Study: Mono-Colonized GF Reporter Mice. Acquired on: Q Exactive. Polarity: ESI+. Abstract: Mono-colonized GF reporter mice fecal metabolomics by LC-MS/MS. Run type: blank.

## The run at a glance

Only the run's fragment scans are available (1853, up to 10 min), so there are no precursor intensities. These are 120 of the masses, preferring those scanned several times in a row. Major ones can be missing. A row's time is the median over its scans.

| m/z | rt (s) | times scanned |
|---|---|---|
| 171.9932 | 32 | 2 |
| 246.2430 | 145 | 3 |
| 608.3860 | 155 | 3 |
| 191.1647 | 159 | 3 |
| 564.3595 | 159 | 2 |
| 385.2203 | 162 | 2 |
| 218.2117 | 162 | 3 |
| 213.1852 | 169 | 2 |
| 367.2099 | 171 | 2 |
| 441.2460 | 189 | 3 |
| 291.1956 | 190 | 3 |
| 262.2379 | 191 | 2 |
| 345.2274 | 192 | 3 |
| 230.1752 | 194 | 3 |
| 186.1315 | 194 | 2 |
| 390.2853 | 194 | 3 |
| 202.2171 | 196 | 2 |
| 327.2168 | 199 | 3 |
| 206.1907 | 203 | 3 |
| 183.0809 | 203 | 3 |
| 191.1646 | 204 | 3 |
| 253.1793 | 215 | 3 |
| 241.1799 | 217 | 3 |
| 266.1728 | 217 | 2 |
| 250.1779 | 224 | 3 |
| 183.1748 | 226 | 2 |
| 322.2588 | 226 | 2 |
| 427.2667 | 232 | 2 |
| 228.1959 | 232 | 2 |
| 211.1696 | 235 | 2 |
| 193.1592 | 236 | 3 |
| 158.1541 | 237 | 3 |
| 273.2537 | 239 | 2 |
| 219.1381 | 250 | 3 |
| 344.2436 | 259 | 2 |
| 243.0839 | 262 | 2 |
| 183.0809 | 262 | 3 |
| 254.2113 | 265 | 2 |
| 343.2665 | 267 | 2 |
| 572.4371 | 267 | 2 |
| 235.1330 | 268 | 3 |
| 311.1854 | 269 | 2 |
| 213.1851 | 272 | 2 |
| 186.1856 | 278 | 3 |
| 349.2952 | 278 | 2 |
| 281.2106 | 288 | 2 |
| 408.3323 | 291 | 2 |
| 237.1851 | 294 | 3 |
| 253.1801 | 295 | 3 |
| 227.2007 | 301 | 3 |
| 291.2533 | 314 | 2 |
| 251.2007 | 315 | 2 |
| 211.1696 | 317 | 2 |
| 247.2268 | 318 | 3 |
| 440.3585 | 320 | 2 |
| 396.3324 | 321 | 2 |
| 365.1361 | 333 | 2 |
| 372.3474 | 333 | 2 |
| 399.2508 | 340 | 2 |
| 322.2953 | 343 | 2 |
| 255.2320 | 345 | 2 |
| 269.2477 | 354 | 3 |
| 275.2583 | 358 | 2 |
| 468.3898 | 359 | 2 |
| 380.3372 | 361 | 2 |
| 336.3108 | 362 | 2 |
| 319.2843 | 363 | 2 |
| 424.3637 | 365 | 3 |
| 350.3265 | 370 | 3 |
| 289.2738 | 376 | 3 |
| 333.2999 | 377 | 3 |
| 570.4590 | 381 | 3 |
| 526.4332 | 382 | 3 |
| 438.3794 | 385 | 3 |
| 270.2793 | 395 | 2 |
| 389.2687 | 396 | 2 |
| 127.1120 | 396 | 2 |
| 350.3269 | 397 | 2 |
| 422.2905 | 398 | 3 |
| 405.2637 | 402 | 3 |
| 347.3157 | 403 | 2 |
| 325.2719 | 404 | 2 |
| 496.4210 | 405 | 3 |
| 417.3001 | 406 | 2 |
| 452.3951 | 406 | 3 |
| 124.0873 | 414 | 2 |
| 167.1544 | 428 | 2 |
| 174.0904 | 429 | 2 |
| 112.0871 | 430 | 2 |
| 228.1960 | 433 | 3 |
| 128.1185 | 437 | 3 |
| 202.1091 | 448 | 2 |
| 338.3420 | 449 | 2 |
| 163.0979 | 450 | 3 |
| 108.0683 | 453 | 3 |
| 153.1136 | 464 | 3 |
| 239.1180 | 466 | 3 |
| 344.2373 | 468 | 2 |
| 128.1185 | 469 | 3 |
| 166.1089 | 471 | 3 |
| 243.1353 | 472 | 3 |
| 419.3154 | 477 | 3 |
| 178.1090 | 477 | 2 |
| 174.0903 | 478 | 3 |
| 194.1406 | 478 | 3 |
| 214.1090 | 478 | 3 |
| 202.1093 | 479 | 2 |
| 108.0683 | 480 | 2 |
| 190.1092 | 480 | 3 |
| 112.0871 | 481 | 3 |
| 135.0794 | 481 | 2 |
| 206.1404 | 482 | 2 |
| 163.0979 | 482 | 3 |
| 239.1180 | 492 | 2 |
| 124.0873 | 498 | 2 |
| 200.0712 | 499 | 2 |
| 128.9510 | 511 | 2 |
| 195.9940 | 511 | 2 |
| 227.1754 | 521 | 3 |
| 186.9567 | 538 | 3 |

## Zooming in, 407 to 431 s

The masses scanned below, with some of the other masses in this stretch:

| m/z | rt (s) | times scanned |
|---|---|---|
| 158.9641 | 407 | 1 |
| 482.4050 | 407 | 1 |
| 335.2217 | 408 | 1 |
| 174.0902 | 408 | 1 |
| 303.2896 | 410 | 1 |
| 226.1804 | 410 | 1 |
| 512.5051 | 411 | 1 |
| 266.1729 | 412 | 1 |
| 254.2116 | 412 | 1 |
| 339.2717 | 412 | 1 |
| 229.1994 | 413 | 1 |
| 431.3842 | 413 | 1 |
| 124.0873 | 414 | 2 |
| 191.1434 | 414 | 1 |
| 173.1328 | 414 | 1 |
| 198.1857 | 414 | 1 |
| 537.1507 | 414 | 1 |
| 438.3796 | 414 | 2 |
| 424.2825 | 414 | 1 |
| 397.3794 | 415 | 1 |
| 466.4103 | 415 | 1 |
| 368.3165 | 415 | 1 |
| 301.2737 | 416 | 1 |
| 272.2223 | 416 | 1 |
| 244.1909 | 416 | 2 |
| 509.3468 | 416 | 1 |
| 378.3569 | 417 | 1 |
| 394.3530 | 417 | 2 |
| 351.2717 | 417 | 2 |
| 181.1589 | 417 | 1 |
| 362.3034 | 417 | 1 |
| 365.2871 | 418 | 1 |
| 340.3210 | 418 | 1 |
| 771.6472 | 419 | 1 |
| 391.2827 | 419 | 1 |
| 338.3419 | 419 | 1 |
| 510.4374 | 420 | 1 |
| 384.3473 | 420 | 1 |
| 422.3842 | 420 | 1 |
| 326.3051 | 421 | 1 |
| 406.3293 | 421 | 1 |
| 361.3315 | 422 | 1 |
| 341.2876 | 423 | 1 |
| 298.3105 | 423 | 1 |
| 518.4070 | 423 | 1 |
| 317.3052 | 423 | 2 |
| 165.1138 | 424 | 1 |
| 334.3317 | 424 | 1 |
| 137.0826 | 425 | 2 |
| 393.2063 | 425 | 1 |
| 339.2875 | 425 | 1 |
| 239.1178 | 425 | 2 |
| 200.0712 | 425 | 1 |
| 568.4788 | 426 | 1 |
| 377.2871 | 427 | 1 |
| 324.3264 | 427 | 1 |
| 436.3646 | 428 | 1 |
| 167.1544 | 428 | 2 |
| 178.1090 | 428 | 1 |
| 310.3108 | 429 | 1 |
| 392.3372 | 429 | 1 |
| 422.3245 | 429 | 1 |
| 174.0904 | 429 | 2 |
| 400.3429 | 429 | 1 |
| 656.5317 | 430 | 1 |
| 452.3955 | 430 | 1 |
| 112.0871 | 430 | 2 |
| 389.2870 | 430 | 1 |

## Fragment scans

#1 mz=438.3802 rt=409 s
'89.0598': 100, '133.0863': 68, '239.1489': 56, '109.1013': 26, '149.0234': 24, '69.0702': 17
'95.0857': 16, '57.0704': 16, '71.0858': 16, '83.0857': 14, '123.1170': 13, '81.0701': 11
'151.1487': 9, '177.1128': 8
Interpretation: Ion C23H52NO6+, likely [M+NH4]+ of C23H48O6; structure open. Confidence 0.83. Class: Organooxygen compounds. This scan alone may not settle the call.
Candidates for C23H48O6 [M+NH4]+, with the chance of each:
2-[2-[2-[2-(2-tridecoxyethoxy)ethoxy]ethoxy]ethoxy]ethanol, CCCCCCCCCCCCCOCCOCCOCCOCCOCCO 0.17
CCCCCCCCCCCC(C)OCCOCCOCCOCCOCCO (in silico) 0.04
something else 0.79
Fragment ions:
m/z 239.1489 C10H23O6+
m/z 151.1487 C11H19+
m/z 123.1170 C9H15+
m/z 109.1013 C8H13+
m/z 95.0857 C7H11+
m/z 83.0857 C6H11+
m/z 81.0701 C6H9+
m/z 71.0858 C5H11+
m/z 69.0702 C5H9+
m/z 57.0704 C4H9+

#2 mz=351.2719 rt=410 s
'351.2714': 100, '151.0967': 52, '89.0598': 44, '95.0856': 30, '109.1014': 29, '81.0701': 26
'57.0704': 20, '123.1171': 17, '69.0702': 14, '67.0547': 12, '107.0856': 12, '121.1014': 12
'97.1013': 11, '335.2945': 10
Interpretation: By mass alone: 151.0967 C6H15O4+, 123.1171 C9H15+, 109.1014 C8H13+, 107.0856 C8H11+, 97.1013 C7H13+, 95.0856 C7H11+, 89.0598 C4H9O2+, 81.0701 C6H9+, 69.0702 C5H9+, 67.0547 C5H7+, 57.0704 C4H9+. Often a marker: 89.0598 (polyethylene glycol unit); isomers are possible.

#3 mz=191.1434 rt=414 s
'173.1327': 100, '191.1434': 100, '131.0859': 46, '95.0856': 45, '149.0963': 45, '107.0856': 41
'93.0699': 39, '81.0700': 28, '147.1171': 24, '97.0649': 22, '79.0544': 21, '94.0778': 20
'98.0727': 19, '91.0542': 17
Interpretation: Composition C13H19O+; not identified further. Confidence 1.00.
Fragment ions:
m/z 191.1434 C13H19O+ precursor
m/z 173.1327 C13H17+
m/z 149.0963 C10H13O+
m/z 147.1171 C11H15+
m/z 131.0859 C10H11+
m/z 107.0856 C8H11+
m/z 97.0649 C6H9O+
m/z 95.0856 C7H11+
m/z 93.0699 C7H9+
m/z 91.0542 C7H7+
m/z 81.0700 C6H9+
m/z 79.0544 C6H7+

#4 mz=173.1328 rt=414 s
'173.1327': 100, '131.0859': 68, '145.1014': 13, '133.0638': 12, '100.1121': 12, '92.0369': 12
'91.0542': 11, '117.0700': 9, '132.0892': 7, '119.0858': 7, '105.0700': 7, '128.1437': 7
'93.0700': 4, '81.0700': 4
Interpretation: Composition C13H17+; not identified further. Confidence 0.99.
Fragment ions:
m/z 173.1327 C13H17+ precursor
m/z 145.1014 C11H13+
m/z 131.0859 C10H11+
m/z 119.0858 C9H11+
m/z 117.0700 C9H9+
m/z 105.0700 C8H9+
m/z 93.0700 C7H9+
m/z 91.0542 C7H7+
m/z 81.0700 C6H9+

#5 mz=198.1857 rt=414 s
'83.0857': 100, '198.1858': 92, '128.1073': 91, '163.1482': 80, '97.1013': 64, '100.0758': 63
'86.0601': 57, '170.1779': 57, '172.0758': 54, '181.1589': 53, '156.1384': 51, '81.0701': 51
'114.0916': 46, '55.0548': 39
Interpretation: Composition C12H24NO+; not identified further. Possibly formed in the source. Confidence 1.00.
Fragment ions:
m/z 198.1858 C12H24NO+ precursor
m/z 181.1589 C12H21O+
m/z 163.1482 C12H19+
m/z 156.1384 C9H18NO+
m/z 128.1073 C7H14NO+
m/z 114.0916 C6H12NO+
m/z 100.0758 C5H10NO+
m/z 97.1013 C7H13+
m/z 86.0601 C4H8NO+
m/z 83.0857 C6H11+
m/z 81.0701 C6H9+
m/z 55.0548 C4H7+

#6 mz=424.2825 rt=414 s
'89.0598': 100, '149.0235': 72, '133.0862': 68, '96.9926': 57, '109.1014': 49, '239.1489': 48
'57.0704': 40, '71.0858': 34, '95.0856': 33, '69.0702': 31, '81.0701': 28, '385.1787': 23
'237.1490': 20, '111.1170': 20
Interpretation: Tentative formulas, best first: C20H43NO6P+, score 0.58. If right, neutral C20H42NO6P, [M+H]+. Under C20H43NO6P+: assigned ions: 149.0235 C8H5O3+, 133.0862 C6H13O3+, 111.1170 C8H15+, 109.1014 C8H13+, 96.9926 C4HO3+, 95.0856 C7H11+, 89.0598 C4H9O2+, 81.0701 C6H9+, 71.0858 C5H11+, 69.0702 C5H9+, 57.0704 C4H9+.

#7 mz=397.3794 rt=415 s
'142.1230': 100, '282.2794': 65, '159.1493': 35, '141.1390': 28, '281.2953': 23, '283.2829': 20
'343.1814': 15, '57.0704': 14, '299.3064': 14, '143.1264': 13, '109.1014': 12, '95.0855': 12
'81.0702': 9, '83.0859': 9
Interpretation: Ion C24H49N2O2+, likely [M+H]+ of C24H48N2O2; structure open. Confidence 0.93. Class: Fatty Acyls.
Candidates for C24H48N2O2 [M+H]+, with the chance of each:
CCCCCCCCCCCCCCCC(=O)NCCNC(=O)CCCCC (in silico) 0.13
something else 0.87
Fragment ions:
m/z 299.3064 C18H39N2O+
m/z 282.2794 C18H36NO+
m/z 281.2953 C18H37N2+
m/z 159.1493 C8H19N2O+
m/z 142.1230 C8H16NO+
m/z 141.1390 C8H17N2+
m/z 109.1014 C8H13+
m/z 95.0855 C7H11+
m/z 83.0859 C6H11+
m/z 81.0702 C6H9+
m/z 57.0704 C4H9+

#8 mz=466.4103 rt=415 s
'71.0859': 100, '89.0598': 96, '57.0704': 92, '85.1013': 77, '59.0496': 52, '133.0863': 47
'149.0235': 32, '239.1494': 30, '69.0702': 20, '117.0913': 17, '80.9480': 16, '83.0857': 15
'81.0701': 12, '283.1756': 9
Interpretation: Tentatively CCCCCCCCCCCCCCCOCCOCCOCCOCCOCCO or a related isomer (C25H52O6, [M+NH4]+). Confidence 0.50. Class: Organooxygen compounds.
Candidates for C25H52O6 [M+NH4]+, with the chance of each:
CCCCCCCCCCCCCCCOCCOCCOCCOCCOCCO 0.12
CCCCCCCCCCCCCOCC(C)OCC(C)OCCOCCOCCO 0.05
something else 0.83
Fragment ions:
m/z 239.1494 C10H23O6+
m/z 117.0913 C6H13O2+
m/z 85.1013 C6H13+
m/z 83.0857 C6H11+
m/z 81.0701 C6H9+
m/z 71.0859 C5H11+
m/z 69.0702 C5H9+
m/z 59.0496 C3H7O+
m/z 57.0704 C4H9+

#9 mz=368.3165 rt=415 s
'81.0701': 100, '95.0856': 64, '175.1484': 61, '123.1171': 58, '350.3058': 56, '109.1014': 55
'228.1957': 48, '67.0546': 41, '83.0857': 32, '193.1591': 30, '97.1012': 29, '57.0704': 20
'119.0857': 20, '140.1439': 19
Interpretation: Composition C22H42NO3+; not identified further. Confidence 0.98.
Fragment ions:
m/z 350.3058 C22H40NO2+
m/z 228.1957 C13H26NO2+
m/z 193.1591 C13H21O+
m/z 175.1484 C13H19+
m/z 140.1439 C9H18N+
m/z 123.1171 C9H15+
m/z 119.0857 C9H11+
m/z 109.1014 C8H13+
m/z 97.1012 C7H13+
m/z 95.0856 C7H11+
m/z 83.0857 C6H11+
m/z 81.0701 C6H9+
m/z 67.0546 C5H7+
m/z 57.0704 C4H9+

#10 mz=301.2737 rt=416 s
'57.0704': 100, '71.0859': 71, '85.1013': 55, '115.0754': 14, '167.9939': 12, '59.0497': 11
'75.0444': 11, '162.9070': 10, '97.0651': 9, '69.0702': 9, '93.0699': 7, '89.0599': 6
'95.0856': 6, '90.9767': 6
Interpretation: Ion C18H37O3+, likely [M+H]+ of C18H36O3; structure open. Confidence 0.87.
Fragment ions:
m/z 115.0754 C6H11O2+
m/z 97.0651 C6H9O+
m/z 95.0856 C7H11+
m/z 93.0699 C7H9+
m/z 85.1013 C6H13+
m/z 75.0444 C3H7O2+
m/z 71.0859 C5H11+
m/z 69.0702 C5H9+
m/z 59.0497 C3H7O+
m/z 57.0704 C4H9+

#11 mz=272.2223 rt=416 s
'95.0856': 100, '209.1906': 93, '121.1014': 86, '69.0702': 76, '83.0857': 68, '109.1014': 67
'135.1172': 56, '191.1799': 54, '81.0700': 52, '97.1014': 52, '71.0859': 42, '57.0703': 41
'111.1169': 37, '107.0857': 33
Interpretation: Composition C15H30NO3+; not identified further. Confidence 1.00.
Fragment ions:
m/z 209.1906 C14H25O+
m/z 191.1799 C14H23+
m/z 135.1172 C10H15+
m/z 111.1169 C8H15+
m/z 109.1014 C8H13+
m/z 107.0857 C8H11+
m/z 97.1014 C7H13+
m/z 95.0856 C7H11+
m/z 83.0857 C6H11+
m/z 81.0700 C6H9+
m/z 71.0859 C5H11+
m/z 69.0702 C5H9+
m/z 57.0703 C4H9+

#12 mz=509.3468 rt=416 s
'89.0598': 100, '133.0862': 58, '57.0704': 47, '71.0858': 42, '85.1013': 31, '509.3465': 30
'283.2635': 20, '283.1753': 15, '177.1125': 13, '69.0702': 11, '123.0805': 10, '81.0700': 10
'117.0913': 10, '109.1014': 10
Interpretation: Tentative formulas, best first: C29H49O7+, score 0.47. By mass alone: 133.0862 C6H13O3+, 123.0805 C8H11O+, 117.0913 C6H13O2+, 109.1014 C8H13+, 89.0598 C4H9O2+, 85.1013 C6H13+, 81.0700 C6H9+, 71.0858 C5H11+, 69.0702 C5H9+, 57.0704 C4H9+. Often a marker: 133.0862 (polyethylene glycol unit), 89.0598 (polyethylene glycol unit); isomers are possible.

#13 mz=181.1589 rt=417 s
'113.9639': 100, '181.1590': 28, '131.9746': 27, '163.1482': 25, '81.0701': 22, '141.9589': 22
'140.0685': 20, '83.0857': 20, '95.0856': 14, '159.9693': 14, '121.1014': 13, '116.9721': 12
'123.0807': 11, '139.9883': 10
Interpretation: Composition C12H21O+; not identified further. Much of the strong signal is not assigned to this ion.

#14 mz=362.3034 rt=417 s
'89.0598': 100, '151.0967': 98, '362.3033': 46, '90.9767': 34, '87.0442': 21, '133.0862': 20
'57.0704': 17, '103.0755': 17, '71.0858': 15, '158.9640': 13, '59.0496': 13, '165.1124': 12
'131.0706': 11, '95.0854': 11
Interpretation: Composition C21H41NNaO2+; not identified further. Another ion of the same compound would help confirm this. Confidence 0.96.
Fragment ions:
m/z 362.3033 C21H41NNaO2+ precursor
m/z 103.0755 C5H11O2+
m/z 95.0854 C7H11+
m/z 87.0442 C4H7O2+
m/z 71.0858 C5H11+
m/z 59.0496 C3H7O+
m/z 57.0704 C4H9+

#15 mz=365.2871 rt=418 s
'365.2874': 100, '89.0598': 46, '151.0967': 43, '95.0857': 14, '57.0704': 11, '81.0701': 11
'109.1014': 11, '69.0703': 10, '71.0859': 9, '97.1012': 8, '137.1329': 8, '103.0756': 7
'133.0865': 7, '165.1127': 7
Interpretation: By mass alone: 165.1127 C7H17O4+, 151.0967 C6H15O4+, 137.1329 C10H17+, 133.0865 C6H13O3+, 109.1014 C8H13+, 103.0756 C5H11O2+, 97.1012 C7H13+, 95.0857 C7H11+, 89.0598 C4H9O2+, 81.0701 C6H9+, 71.0859 C5H11+, 69.0703 C5H9+, 57.0704 C4H9+. Often a marker: 89.0598 (polyethylene glycol unit); isomers are possible.

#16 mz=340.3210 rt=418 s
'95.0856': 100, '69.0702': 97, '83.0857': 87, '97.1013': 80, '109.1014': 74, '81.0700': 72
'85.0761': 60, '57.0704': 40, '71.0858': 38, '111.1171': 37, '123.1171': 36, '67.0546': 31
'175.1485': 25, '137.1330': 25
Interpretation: Composition C21H42NO2+; not identified further. Confidence 0.99.
Fragment ions:
m/z 175.1485 C13H19+
m/z 137.1330 C10H17+
m/z 123.1171 C9H15+
m/z 111.1171 C8H15+
m/z 109.1014 C8H13+
m/z 97.1013 C7H13+
m/z 95.0856 C7H11+
m/z 83.0857 C6H11+
m/z 81.0700 C6H9+
m/z 71.0858 C5H11+
m/z 69.0702 C5H9+
m/z 67.0546 C5H7+
m/z 57.0704 C4H9+

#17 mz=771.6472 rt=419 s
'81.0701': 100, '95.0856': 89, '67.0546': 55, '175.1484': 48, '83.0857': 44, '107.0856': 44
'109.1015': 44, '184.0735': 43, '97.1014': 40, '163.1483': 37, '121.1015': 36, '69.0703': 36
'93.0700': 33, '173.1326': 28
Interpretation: By mass alone: 173.1326 C13H17+, 163.1483 C12H19+, 109.1015 C8H13+, 107.0856 C8H11+, 97.1014 C7H13+, 95.0856 C7H11+, 93.0700 C7H9+, 83.0857 C6H11+, 81.0701 C6H9+, 69.0703 C5H9+, 67.0546 C5H7+.

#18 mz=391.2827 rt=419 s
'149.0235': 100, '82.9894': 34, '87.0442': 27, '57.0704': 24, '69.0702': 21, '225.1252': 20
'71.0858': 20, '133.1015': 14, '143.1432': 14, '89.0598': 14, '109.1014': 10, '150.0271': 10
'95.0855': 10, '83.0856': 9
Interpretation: By mass alone: 143.1432 C9H19O+, 133.1015 C10H13+, 109.1014 C8H13+, 95.0855 C7H11+, 89.0598 C4H9O2+, 87.0442 C4H7O2+, 83.0856 C6H11+, 71.0858 C5H11+, 69.0702 C5H9+, 57.0704 C4H9+.

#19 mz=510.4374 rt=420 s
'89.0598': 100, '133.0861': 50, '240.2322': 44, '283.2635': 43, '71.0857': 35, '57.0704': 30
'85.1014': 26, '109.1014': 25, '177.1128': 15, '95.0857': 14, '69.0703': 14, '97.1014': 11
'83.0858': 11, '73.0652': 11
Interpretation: By mass alone: 133.0861 C6H13O3+, 109.1014 C8H13+, 97.1014 C7H13+, 95.0857 C7H11+, 89.0598 C4H9O2+, 85.1014 C6H13+, 83.0858 C6H11+, 73.0652 C4H9O+, 71.0857 C5H11+, 69.0703 C5H9+, 57.0704 C4H9+. Often a marker: 133.0861 (polyethylene glycol unit), 89.0598 (polyethylene glycol unit); isomers are possible.

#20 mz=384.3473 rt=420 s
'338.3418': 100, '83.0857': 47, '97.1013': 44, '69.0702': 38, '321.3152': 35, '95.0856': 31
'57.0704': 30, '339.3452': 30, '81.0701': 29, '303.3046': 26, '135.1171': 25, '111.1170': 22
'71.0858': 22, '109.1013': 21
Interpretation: Ion C23H46NO3+, likely [M+H]+ of C23H45NO3; structure open. Confidence 0.98.
Fragment ions:
m/z 338.3418 C22H44NO+
m/z 321.3152 C22H41O+
m/z 303.3046 C22H39+
m/z 135.1171 C10H15+
m/z 111.1170 C8H15+
m/z 109.1013 C8H13+
m/z 97.1013 C7H13+
m/z 95.0856 C7H11+
m/z 83.0857 C6H11+
m/z 81.0701 C6H9+
m/z 71.0858 C5H11+
m/z 69.0702 C5H9+
m/z 57.0704 C4H9+

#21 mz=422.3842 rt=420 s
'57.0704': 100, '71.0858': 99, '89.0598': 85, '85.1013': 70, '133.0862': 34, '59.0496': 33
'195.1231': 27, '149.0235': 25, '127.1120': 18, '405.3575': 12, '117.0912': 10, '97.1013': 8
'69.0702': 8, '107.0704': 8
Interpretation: Tentatively 2-[2-[2-(2-pentadecoxyethoxy)ethoxy]ethoxy]ethanol, CCCCCCCCCCCCCCCOCCOCCOCCOCCO or a related isomer (C23H48O5, [M+NH4]+). Confidence 0.52. Class: Organooxygen compounds.
Candidates for C23H48O5 [M+NH4]+, with the chance of each:
2-[2-[2-(2-pentadecoxyethoxy)ethoxy]ethoxy]ethanol, CCCCCCCCCCCCCCCOCCOCCOCCOCCO 0.38
something else 0.62
Fragment ions:
m/z 405.3575 C23H49O5+
m/z 195.1231 C8H19O5+
m/z 127.1120 C8H15O+
m/z 117.0912 C6H13O2+
m/z 107.0704 C4H11O3+
m/z 97.1013 C7H13+
m/z 85.1013 C6H13+
m/z 71.0858 C5H11+
m/z 69.0702 C5H9+
m/z 59.0496 C3H7O+
m/z 57.0704 C4H9+

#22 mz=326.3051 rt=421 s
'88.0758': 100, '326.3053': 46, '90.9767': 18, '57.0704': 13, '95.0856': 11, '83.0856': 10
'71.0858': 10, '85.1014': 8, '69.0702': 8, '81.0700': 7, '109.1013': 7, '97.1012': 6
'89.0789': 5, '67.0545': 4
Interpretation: Composition C20H40NO2+; not identified further. Confidence 1.00.
Fragment ions:
m/z 326.3053 C20H40NO2+ precursor
m/z 109.1013 C8H13+
m/z 97.1012 C7H13+
m/z 95.0856 C7H11+
m/z 88.0758 C4H10NO+
m/z 85.1014 C6H13+
m/z 83.0856 C6H11+
m/z 81.0700 C6H9+
m/z 71.0858 C5H11+
m/z 69.0702 C5H9+
m/z 67.0545 C5H7+
m/z 57.0704 C4H9+

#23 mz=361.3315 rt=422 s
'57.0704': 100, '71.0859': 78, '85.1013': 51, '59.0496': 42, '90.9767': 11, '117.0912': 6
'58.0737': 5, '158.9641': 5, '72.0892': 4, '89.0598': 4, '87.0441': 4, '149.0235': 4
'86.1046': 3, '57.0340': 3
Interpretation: Composition C21H45O4+; not identified further. Confidence 1.00. Class: Organooxygen compounds.
Fragment ions:
m/z 117.0912 C6H13O2+
m/z 87.0441 C4H7O2+
m/z 85.1013 C6H13+
m/z 71.0859 C5H11+
m/z 59.0496 C3H7O+
m/z 57.0704 C4H9+

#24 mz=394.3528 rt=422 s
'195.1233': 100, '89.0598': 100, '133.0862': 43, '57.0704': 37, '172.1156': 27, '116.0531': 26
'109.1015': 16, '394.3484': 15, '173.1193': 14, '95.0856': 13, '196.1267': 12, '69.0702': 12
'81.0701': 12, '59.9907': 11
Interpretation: Ion C21H48NO5+, likely [M+NH4]+ of C21H44O5; structure open. Confidence 0.89. Class: Organooxygen compounds.
Candidates for C21H44O5 [M+NH4]+, with the chance of each:
2-[2-[2-(2-tridecoxyethoxy)ethoxy]ethoxy]ethanol, CCCCCCCCCCCCCOCCOCCOCCOCCO 0.13
2-[2-[2-(2-tridecan-7-yloxyethoxy)ethoxy]ethoxy]ethanol, CCCCCCC(CCCCCC)OCCOCCOCCOCCO 0.06
CCCCCCCCCCCC(C)OCCOCCOCCOCCO (in silico) 0.04
something else 0.77
Fragment ions:
m/z 195.1233 C8H19O5+
m/z 109.1015 C8H13+
m/z 95.0856 C7H11+
m/z 81.0701 C6H9+
m/z 69.0702 C5H9+
m/z 57.0704 C4H9+

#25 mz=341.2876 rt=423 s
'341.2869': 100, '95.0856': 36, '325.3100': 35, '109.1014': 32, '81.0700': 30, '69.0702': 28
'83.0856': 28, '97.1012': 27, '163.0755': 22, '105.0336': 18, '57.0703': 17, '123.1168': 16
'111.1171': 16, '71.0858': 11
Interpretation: By mass alone: 123.1168 C9H15+, 111.1171 C8H15+, 109.1014 C8H13+, 97.1012 C7H13+, 95.0856 C7H11+, 83.0856 C6H11+, 81.0700 C6H9+, 71.0858 C5H11+, 69.0702 C5H9+, 57.0703 C4H9+.

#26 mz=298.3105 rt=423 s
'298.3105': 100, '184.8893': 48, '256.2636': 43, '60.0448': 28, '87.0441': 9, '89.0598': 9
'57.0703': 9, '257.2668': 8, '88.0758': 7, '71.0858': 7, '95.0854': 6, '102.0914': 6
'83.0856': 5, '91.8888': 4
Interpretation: Ion C19H40NO+, likely [M+H]+ of C19H39NO; structure open. Confidence 0.95.
Candidates for C19H39NO [M+H]+, with the chance of each:
Hexadecanoic acid propylamide, CCCCCCCCCCCCCCCC(=O)NCCC 0.38
Palmitoylisopropylamide, CCCCCCCCCCCCCCCC(=O)NC(C)C 0.06
something else 0.56
Fragment ions:
m/z 298.3105 C19H40NO+ precursor
m/z 256.2636 C16H34NO+
m/z 102.0914 C5H12NO+
m/z 95.0854 C7H11+
m/z 88.0758 C4H10NO+
m/z 83.0856 C6H11+
m/z 71.0858 C5H11+
m/z 60.0448 C2H6NO+
m/z 57.0703 C4H9+

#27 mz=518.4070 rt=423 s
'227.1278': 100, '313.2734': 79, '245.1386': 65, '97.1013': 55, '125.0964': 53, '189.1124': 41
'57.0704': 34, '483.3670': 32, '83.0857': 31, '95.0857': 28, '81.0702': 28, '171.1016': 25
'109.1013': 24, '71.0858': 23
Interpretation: Ion formula probably C28H56NO7+.
Fragment ions:
m/z 313.2734 C19H37O3+
m/z 245.1386 C12H21O5+
m/z 227.1278 C12H19O4+
m/z 189.1124 C9H17O4+
m/z 171.1016 C9H15O3+
m/z 125.0964 C8H13O+
m/z 109.1013 C8H13+
m/z 97.1013 C7H13+
m/z 95.0857 C7H11+
m/z 83.0857 C6H11+
m/z 81.0702 C6H9+
m/z 71.0858 C5H11+
m/z 57.0704 C4H9+

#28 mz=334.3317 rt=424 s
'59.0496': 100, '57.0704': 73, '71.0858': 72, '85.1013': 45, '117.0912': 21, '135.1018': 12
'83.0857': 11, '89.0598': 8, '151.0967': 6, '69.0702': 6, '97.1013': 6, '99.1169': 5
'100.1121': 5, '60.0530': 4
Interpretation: Ion C19H44NO3+, likely [M+NH4]+ of C19H40O3; structure open. Confidence 0.95.
Fragment ions:
m/z 135.1018 C6H15O3+
m/z 117.0912 C6H13O2+
m/z 99.1169 C7H15+
m/z 97.1013 C7H13+
m/z 85.1013 C6H13+
m/z 83.0857 C6H11+
m/z 71.0858 C5H11+
m/z 69.0702 C5H9+
m/z 59.0496 C3H7O+
m/z 57.0704 C4H9+

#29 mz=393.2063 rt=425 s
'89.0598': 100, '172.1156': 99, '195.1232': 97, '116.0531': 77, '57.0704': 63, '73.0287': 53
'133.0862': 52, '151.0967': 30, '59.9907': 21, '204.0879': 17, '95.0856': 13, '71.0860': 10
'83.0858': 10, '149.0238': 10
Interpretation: Tentative formulas, best first: C17H33N2O6S+, score 0.12. By mass alone: 151.0967 C6H15O4+, 133.0862 C6H13O3+, 95.0856 C7H11+, 89.0598 C4H9O2+, 83.0858 C6H11+, 73.0287 C3H5O2+, 71.0860 C5H11+, 57.0704 C4H9+. Often a marker: 133.0862 (polyethylene glycol unit), 89.0598 (polyethylene glycol unit); isomers are possible.

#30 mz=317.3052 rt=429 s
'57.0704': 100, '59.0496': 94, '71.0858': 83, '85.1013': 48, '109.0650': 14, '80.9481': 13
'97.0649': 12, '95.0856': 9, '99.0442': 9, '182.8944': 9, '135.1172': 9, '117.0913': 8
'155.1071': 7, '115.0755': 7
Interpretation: Appears at about the same time as scan 28, and together they fit one molecule, C19H40O3, as [M+NH4]+ there and [M+H]+ here. So this ion is probably C19H41O3+.
Fragment ions:
m/z 135.1172 C10H15+
m/z 117.0913 C6H13O2+
m/z 115.0755 C6H11O2+
m/z 97.0649 C6H9O+
m/z 95.0856 C7H11+
m/z 85.1013 C6H13+
m/z 71.0858 C5H11+
m/z 59.0496 C3H7O+
m/z 57.0704 C4H9+

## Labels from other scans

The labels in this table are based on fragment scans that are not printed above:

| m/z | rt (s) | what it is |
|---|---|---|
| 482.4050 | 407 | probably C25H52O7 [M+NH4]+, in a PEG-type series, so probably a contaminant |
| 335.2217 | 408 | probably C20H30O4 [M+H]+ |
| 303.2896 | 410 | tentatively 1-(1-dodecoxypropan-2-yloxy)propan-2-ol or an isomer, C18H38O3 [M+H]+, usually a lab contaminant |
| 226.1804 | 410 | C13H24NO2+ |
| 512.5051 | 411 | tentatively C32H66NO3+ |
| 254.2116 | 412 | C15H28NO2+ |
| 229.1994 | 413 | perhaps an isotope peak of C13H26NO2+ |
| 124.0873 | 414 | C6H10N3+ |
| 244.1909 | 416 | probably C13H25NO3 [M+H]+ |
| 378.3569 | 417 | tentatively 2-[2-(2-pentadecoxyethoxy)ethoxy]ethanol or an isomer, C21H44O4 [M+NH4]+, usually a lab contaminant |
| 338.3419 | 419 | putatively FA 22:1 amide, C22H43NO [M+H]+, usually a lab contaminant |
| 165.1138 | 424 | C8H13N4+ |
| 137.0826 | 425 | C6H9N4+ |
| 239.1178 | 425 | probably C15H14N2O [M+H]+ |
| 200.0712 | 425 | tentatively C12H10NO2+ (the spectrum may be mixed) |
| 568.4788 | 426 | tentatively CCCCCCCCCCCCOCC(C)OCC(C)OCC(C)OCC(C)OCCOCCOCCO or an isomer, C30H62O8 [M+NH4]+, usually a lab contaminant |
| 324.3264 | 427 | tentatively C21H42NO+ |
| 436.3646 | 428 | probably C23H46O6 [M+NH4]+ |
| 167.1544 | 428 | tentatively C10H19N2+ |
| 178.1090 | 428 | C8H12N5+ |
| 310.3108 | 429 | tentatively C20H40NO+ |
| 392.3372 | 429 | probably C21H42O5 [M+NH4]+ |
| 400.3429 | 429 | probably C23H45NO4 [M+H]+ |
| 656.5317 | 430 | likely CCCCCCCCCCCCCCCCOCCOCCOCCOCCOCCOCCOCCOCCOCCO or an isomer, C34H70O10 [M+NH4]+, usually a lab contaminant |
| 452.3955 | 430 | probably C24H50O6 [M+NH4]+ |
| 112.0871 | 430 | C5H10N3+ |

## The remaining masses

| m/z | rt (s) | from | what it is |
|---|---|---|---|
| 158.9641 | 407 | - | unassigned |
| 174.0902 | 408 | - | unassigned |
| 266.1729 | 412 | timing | probably [M+Na]+ of the molecule that gives 244.1909 (C13H25NO3) |
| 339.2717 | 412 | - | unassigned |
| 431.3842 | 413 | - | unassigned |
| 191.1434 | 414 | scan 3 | C13H19O+ |
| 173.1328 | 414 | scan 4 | C13H17+ |
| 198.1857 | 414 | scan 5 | C12H24NO+ |
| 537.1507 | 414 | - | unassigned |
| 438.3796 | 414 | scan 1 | probably C23H48O6 [M+NH4]+, in a PEG-type series, so probably a contaminant |
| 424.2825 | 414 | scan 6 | unassigned |
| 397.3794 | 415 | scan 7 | probably C24H48N2O2 [M+H]+ |
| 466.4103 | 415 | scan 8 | tentatively CCCCCCCCCCCCCCCOCCOCCOCCOCCOCCO or an isomer, C25H52O6 [M+NH4]+, usually a lab contaminant |
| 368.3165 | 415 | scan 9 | C22H42NO3+ |
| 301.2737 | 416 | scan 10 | probably C18H36O3 [M+H]+ |
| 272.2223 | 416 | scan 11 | C15H30NO3+ |
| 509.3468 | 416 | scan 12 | unassigned |
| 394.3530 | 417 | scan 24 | probably C21H44O5 [M+NH4]+, in a PEG-type series, so probably a contaminant |
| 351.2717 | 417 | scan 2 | unassigned |
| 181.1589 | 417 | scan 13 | probably C12H21O+ (the spectrum may be mixed) |
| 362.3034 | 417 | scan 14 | probably C21H41NNaO2+ |
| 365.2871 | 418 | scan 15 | unassigned |
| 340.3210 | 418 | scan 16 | C21H42NO2+ |
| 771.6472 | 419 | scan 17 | unassigned |
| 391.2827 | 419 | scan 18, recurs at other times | unassigned (perhaps background, or a peak's tail) |
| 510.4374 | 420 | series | likely a PEG-type polymer or detergent, one of a series 44.026 Da apart in neutral mass |
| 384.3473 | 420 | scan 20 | probably C23H45NO3 [M+H]+ |
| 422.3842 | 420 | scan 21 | tentatively 2-[2-[2-(2-pentadecoxyethoxy)ethoxy]ethoxy]ethanol or an isomer, C23H48O5 [M+NH4]+, usually a lab contaminant |
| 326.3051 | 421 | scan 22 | C20H40NO2+ |
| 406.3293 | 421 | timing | probably [M+Na]+ of the molecule that gives 384.3473 (C23H45NO3) |
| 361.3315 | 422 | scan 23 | C21H45O4+ |
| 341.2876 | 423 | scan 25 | unassigned |
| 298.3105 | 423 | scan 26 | probably C19H39NO [M+H]+ |
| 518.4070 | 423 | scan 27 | tentatively C28H56NO7+ |
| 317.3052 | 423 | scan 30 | probably C19H40O3 [M+H]+ |
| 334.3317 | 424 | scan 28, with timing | probably [M+NH4]+ of the molecule that gives 317.3052 (C19H40O3) |
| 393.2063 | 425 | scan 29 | unassigned |
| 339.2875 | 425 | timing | probably [M+Na]+ of the molecule that gives 317.3052 (C19H40O3) |
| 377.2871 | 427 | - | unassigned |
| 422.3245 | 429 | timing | probably [M+Na]+ of the molecule that gives 400.3429 (C23H45NO4) |
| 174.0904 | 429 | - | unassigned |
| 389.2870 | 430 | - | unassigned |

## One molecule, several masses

- At 416 s, 2 masses probably come from one molecule, C13H25NO3: 244.1909 [M+H]+ and 266.1729 [M+Na]+.
- At 420 s, 2 masses probably come from one molecule, C23H45NO3: 384.3473 [M+H]+ and 406.3293 [M+Na]+.
- At 423 s, 3 masses probably come from one molecule, C19H40O3: 317.3052 [M+H]+, 339.2875 [M+Na]+ and 334.3317 [M+NH4]+.
- At 429 s, 2 masses probably come from one molecule, C23H45NO4: 400.3429 [M+H]+ and 422.3245 [M+Na]+.